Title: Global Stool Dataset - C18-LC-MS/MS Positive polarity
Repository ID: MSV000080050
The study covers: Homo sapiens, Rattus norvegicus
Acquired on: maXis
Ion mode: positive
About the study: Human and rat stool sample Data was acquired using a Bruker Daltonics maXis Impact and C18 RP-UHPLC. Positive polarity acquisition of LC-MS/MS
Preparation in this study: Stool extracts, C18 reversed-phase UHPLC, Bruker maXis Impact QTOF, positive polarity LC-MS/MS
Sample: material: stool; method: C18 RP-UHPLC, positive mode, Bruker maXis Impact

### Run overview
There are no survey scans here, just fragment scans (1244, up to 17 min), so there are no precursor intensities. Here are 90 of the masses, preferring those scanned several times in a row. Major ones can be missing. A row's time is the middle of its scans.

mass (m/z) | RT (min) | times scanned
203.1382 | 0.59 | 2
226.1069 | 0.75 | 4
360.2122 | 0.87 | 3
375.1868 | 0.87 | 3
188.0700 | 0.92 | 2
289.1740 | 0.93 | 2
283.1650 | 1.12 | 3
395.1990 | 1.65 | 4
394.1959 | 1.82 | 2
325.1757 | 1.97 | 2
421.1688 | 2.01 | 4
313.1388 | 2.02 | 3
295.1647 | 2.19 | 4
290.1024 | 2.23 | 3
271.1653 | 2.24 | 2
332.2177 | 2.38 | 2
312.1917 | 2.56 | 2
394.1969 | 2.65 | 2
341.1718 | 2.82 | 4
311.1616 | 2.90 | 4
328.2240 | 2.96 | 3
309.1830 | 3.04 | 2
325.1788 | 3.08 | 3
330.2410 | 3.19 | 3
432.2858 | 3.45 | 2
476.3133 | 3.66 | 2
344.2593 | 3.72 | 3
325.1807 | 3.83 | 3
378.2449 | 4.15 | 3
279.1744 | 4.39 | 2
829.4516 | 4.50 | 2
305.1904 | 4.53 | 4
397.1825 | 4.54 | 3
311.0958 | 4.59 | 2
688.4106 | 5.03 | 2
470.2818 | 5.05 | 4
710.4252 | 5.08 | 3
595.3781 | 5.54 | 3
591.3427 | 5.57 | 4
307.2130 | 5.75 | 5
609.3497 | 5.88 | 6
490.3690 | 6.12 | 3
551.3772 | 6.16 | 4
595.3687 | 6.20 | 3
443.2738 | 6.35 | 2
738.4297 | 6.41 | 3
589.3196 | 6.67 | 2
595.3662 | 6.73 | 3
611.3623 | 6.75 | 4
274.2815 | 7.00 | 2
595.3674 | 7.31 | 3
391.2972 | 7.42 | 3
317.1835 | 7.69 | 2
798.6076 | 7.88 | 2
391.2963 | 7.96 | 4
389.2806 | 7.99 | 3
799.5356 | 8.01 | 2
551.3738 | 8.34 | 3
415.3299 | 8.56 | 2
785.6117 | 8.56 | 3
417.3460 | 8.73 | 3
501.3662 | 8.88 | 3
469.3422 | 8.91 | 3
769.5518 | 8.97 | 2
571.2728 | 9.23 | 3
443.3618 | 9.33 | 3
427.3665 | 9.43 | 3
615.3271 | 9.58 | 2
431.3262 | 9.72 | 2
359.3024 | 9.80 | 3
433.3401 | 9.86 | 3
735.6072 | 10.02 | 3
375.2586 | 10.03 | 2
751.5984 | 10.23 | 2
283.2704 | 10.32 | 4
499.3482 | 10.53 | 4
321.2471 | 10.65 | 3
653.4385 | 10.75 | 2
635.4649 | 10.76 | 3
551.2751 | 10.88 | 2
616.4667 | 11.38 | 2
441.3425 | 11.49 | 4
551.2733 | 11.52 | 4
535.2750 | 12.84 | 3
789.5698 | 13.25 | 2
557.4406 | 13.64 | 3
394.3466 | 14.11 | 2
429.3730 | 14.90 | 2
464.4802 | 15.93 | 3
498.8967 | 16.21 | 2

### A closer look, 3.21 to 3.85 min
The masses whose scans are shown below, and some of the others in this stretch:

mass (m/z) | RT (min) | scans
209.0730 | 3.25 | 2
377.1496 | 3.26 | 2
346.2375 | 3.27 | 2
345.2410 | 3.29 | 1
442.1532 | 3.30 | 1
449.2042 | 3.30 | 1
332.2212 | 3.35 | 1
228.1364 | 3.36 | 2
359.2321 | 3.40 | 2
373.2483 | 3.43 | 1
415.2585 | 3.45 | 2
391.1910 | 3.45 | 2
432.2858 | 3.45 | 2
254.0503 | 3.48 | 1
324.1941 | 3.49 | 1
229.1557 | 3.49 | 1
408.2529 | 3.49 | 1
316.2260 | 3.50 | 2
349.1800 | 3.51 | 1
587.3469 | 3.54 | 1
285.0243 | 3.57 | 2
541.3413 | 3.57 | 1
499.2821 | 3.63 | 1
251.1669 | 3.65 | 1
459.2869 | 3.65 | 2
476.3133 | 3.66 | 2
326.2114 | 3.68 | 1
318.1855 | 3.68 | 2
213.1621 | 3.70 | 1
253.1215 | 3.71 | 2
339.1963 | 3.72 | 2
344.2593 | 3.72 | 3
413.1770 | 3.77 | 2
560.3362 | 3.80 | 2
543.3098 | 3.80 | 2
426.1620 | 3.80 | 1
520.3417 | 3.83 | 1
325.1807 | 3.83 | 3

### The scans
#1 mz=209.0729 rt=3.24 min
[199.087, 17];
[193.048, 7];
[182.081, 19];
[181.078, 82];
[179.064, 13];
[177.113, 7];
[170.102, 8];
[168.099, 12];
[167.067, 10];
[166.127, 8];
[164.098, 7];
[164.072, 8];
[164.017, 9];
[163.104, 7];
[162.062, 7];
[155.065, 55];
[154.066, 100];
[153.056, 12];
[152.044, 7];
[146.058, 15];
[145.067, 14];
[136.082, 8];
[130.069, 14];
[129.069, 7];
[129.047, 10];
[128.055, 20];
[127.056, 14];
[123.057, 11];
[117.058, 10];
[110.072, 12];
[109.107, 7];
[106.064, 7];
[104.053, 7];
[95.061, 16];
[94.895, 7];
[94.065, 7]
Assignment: Mass differences fit CO to 181.078. By mass alone: 129.069 C10H9+, 94.065 C6H8N+.

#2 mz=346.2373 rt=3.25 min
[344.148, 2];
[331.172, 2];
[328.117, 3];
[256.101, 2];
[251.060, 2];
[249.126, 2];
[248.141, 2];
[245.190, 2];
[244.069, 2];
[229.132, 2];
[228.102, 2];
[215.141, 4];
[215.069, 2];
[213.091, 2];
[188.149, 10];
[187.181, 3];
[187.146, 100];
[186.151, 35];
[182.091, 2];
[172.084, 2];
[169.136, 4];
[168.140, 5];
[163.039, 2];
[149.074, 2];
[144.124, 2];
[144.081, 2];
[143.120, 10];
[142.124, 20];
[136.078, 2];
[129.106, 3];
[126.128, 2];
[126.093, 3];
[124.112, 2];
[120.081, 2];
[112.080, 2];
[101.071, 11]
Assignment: Ion formula probably C21H32NO3+. This scan alone may not settle the call. Some main peaks are unassigned, so the spectrum may be mixed.

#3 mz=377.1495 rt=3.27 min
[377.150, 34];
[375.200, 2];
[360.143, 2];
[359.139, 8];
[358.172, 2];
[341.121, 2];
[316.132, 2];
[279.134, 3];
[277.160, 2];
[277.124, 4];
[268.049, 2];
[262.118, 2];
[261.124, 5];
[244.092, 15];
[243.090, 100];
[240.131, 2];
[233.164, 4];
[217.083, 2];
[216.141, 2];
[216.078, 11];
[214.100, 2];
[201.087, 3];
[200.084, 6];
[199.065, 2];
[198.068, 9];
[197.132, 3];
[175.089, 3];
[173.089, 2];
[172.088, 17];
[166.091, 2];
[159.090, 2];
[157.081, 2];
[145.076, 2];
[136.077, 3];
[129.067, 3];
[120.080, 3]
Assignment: [M+H]+ of C17H20N4O6; best candidate, uncertain: Riboflavin, Cc1cc2nc3c(=O)[nH]c(=O)nc-3n(CC(O)C(O)C(O)CO)c2cc1C. Estimated probability 0.63.
Chance of each structure for C17H20N4O6 [M+H]+:
  Riboflavin, Cc1cc2nc3c(=O)[nH]c(=O)nc-3n(CC(O)C(O)C(O)CO)c2cc1C: 63%
  not listed: 37%
Fragment ions:
  261.124: C14H17N2O3+
  233.164: C14H21N2O+

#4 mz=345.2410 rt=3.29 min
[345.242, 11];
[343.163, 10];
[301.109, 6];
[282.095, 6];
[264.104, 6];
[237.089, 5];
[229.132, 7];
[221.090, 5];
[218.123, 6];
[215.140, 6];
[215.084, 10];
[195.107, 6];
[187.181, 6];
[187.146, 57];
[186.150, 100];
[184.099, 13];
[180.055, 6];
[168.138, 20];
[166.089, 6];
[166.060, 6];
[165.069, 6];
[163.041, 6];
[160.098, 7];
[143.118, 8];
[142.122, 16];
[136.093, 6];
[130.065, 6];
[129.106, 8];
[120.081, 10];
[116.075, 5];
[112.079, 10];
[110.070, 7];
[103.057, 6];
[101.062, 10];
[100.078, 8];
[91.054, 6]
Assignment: By mass alone: 130.065 C9H8N+, 120.081 C8H10N+, 91.054 C7H7+.

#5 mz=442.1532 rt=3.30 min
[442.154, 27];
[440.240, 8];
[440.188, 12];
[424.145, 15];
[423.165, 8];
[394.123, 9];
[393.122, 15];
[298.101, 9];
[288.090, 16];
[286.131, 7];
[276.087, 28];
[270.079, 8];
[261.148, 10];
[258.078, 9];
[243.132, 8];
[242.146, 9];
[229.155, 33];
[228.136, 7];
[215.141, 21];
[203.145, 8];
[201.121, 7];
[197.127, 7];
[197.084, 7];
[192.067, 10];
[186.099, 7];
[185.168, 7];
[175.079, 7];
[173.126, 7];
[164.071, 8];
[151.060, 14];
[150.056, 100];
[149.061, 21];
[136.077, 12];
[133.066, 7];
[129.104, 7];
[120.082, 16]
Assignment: Mass differences fit H2O to 424.145. By mass alone: 120.082 C8H10N+. Possible markers: 120.082 (phenylalanine immonium).

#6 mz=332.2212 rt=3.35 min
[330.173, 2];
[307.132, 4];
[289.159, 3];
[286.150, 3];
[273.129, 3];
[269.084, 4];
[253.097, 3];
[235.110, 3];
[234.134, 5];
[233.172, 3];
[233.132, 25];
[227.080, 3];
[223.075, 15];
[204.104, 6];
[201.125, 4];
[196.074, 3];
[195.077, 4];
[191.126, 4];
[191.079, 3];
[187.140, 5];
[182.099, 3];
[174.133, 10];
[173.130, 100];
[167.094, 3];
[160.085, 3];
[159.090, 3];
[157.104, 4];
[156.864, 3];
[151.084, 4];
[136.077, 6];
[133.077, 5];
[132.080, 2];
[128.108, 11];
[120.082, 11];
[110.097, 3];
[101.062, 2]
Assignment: Ion formula probably C20H30NO3+. Some main peaks are unassigned, so the spectrum may be mixed.

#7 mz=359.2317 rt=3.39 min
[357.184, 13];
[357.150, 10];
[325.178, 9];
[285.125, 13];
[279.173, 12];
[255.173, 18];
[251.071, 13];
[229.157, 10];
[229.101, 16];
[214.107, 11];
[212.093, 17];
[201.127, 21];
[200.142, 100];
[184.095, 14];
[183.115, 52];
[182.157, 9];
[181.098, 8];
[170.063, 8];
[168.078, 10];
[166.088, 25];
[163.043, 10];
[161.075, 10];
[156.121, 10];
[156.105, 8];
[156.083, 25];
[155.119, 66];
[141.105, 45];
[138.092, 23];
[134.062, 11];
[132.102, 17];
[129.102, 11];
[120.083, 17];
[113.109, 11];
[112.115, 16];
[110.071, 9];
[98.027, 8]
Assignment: Ion formula probably C16H31N4O5+. This scan alone may not settle the call.

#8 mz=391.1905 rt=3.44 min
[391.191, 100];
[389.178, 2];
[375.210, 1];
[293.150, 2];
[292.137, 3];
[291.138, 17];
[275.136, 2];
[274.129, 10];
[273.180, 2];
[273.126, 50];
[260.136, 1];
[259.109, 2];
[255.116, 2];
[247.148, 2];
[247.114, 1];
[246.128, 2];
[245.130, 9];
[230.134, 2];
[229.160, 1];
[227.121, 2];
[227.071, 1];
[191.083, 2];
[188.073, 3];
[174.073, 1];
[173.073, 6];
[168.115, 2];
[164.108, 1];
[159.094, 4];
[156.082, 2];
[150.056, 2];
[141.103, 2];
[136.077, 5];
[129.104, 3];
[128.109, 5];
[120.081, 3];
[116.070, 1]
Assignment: Mass differences fit C6H10O4 to 245.130. By mass alone: 120.081 C8H10N+.

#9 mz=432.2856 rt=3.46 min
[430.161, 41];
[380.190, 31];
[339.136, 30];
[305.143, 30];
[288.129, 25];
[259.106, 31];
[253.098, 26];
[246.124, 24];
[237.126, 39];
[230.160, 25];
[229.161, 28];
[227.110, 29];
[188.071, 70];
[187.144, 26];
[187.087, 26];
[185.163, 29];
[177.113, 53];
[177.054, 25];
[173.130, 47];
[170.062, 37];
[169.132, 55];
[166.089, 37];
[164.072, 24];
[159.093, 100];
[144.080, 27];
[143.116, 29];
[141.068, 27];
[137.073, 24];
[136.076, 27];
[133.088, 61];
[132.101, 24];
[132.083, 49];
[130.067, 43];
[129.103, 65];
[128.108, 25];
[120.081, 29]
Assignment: By mass alone: 129.103 C6H13N2O+, 120.081 C8H10N+. Possible markers: 120.081 (phenylalanine immonium).

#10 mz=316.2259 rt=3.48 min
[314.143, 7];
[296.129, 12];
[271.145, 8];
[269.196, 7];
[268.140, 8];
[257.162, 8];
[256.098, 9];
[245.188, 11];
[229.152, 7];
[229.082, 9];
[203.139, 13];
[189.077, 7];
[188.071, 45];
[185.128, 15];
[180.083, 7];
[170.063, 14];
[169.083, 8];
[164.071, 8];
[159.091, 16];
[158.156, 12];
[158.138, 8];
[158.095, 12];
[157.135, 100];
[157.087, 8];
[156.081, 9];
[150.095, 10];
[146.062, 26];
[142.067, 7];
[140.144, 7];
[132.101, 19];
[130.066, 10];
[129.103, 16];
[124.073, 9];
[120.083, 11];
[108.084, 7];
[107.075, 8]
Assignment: Ion formula probably C20H30NO2+. This scan alone may not settle the call. Some main peaks are unassigned, so the spectrum may be mixed.

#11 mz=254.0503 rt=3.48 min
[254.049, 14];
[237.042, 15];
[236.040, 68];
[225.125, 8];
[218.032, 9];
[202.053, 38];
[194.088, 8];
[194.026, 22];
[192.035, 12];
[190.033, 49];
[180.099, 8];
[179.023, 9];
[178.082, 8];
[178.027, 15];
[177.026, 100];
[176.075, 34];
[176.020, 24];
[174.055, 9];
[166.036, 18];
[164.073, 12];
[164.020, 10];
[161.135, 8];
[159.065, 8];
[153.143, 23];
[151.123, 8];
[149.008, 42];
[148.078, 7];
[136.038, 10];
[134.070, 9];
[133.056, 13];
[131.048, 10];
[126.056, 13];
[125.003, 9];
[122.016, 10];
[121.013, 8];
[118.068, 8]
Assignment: Mass differences fit H2O to 236.040, CH2O2 + H2O to 190.033. By mass alone: 126.056 C6H8NO2+.

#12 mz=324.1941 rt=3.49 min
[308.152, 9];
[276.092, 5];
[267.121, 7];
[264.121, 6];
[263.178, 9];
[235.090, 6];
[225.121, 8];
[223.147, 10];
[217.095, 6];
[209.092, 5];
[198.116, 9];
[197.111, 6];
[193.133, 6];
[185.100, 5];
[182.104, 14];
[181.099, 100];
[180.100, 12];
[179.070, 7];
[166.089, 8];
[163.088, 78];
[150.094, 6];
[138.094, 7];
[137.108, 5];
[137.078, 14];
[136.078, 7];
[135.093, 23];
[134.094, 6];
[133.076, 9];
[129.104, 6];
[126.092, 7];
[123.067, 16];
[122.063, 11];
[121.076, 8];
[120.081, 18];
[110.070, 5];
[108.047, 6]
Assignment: Ion formula probably C21H26NO2+. This scan alone may not settle the call. Some main peaks are unassigned, so the spectrum may be mixed.

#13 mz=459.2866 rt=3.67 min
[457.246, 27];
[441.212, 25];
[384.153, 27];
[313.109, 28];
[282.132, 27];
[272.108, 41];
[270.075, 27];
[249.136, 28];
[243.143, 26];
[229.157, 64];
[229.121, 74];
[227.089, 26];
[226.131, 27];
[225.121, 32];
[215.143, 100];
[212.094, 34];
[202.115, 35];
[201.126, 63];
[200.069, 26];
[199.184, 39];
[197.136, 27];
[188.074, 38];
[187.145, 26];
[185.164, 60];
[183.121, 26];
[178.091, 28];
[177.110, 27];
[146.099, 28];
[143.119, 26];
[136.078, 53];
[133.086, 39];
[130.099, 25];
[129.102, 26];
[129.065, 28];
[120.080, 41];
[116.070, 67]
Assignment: By mass alone: 120.080 C8H10N+, 116.070 C5H10NO2+. Possible markers: 120.080 (phenylalanine immonium).

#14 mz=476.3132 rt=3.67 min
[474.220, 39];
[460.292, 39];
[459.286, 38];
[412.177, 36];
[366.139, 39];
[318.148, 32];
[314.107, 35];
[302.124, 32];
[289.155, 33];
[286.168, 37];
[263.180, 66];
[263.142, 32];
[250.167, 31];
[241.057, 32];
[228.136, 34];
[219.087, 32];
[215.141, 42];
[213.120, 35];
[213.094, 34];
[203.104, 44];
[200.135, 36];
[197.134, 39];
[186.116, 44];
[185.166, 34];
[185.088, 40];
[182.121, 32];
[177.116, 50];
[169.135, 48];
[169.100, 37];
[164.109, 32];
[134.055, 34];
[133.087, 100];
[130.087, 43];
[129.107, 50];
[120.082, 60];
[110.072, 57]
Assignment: Ion formula probably C26H42N3O5+. This scan alone may not settle the call.

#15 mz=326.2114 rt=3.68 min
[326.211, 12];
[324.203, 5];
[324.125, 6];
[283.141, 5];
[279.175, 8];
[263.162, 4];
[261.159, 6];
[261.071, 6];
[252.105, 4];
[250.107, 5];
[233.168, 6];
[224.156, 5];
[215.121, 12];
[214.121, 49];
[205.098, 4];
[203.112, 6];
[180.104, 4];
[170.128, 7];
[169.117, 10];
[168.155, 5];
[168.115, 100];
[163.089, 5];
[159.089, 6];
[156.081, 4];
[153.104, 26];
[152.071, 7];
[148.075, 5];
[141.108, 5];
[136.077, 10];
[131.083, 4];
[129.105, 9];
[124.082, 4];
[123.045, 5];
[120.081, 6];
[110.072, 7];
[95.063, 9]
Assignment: Ion formula probably C21H28NO2+. Estimated probability 0.61.
Fragment ions:
  326.211: C21H28NO2+ precursor
  279.175: C20H23O+ loss of CH5NO
  214.121: C14H16NO+
  156.081: C11H10N+
  152.071: C8H10NO2+
  148.075: C9H10NO+
  120.081: C8H10N+

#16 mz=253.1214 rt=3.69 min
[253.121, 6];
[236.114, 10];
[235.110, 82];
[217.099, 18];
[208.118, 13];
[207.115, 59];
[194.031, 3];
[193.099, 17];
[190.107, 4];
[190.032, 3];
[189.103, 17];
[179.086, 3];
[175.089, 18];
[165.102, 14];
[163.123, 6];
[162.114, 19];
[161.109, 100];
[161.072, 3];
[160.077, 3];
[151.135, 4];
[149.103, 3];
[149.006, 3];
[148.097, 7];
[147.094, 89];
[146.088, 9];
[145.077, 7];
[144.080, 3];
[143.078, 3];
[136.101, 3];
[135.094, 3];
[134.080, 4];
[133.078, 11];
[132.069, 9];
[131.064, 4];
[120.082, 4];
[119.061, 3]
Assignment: Mass differences fit H2O to 235.110, 2 H2O to 217.099, CH2O2 to 207.115, C2H4O2 to 193.099. Tentative formulas, best first: C9H21N2O4S+, score 0.70; C10H22O5P+, score 0.29. If right, neutral C9H20N2O4S, [M+H]+. Under C9H21N2O4S+: assigned product ions: 235.110 C9H19N2O3S+, 217.099 C9H17N2O2S+, 207.115 C8H19N2O2S+, 193.099 C7H17N2O2S+, 175.089 C7H15N2OS+, 165.102 C9H13N2O+, 161.109 C7H17N2S+, 147.094 C6H15N2S+, 145.077 C9H9N2+, 133.078 C5H13N2S+.

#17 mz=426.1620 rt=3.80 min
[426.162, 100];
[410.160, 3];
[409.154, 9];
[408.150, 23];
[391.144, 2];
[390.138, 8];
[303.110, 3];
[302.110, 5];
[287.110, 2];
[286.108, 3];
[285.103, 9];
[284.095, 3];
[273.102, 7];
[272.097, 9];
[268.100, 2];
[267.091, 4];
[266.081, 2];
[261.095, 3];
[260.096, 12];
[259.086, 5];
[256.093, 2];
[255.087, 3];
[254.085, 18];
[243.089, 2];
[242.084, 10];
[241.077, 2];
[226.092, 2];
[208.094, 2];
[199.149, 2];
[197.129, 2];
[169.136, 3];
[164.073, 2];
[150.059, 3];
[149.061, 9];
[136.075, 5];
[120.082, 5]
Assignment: Mass differences fit H2O to 408.150, 2 H2O to 390.138.

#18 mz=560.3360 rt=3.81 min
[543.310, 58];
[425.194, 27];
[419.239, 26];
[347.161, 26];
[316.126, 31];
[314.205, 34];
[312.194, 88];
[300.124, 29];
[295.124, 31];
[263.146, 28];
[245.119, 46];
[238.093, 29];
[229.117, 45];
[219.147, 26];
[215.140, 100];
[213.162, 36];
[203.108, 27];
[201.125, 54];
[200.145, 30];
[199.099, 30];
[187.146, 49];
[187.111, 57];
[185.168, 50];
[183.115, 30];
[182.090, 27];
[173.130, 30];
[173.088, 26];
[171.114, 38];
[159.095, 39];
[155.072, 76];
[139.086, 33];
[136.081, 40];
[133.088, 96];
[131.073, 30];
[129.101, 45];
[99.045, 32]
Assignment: Mass differences fit NH3 to 543.310. By mass alone: 99.045 C5H7O2+.

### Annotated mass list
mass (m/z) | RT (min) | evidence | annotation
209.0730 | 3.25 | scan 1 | unknown
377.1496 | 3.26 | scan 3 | tentatively Riboflavin, C17H20N4O6 [M+H]+
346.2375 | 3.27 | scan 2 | tentatively C21H32NO3+ (the spectrum may be mixed)
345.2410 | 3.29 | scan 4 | unknown
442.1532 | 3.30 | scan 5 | unknown
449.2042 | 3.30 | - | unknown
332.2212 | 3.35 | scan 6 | tentatively C20H30NO3+ (the spectrum may be mixed)
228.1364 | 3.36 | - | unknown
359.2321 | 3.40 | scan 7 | tentatively C16H31N4O5+
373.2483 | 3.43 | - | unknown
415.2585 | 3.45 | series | probably an ethoxylated polymer, in a series 44.026 Da apart in neutral mass
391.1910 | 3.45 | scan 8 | unknown
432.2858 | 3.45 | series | probably an ethoxylated polymer, in a series 44.026 Da apart in neutral mass
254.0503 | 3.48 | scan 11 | unknown
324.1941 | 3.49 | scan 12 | tentatively C21H26NO2+ (the spectrum may be mixed)
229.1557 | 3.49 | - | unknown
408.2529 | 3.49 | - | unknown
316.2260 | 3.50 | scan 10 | tentatively C20H30NO2+ (the spectrum may be mixed)
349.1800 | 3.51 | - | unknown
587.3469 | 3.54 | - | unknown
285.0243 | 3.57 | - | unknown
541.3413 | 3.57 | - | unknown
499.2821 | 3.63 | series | probably an ethoxylated polymer, in a series 44.026 Da apart in neutral mass
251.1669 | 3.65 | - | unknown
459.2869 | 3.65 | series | probably an ethoxylated polymer, in a series 44.026 Da apart in neutral mass
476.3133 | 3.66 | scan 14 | tentatively C26H42N3O5+
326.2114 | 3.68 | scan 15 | tentatively C21H28NO2+
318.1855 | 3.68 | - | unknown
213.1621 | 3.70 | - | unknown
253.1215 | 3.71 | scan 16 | unknown
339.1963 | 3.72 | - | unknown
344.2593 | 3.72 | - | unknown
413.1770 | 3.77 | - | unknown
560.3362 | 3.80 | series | probably an ethoxylated polymer, in a series 44.026 Da apart in neutral mass
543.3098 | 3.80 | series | probably an ethoxylated polymer, in a series 44.026 Da apart in neutral mass
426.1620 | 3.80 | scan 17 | unknown
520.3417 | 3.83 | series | probably an ethoxylated polymer, in a series 44.026 Da apart in neutral mass
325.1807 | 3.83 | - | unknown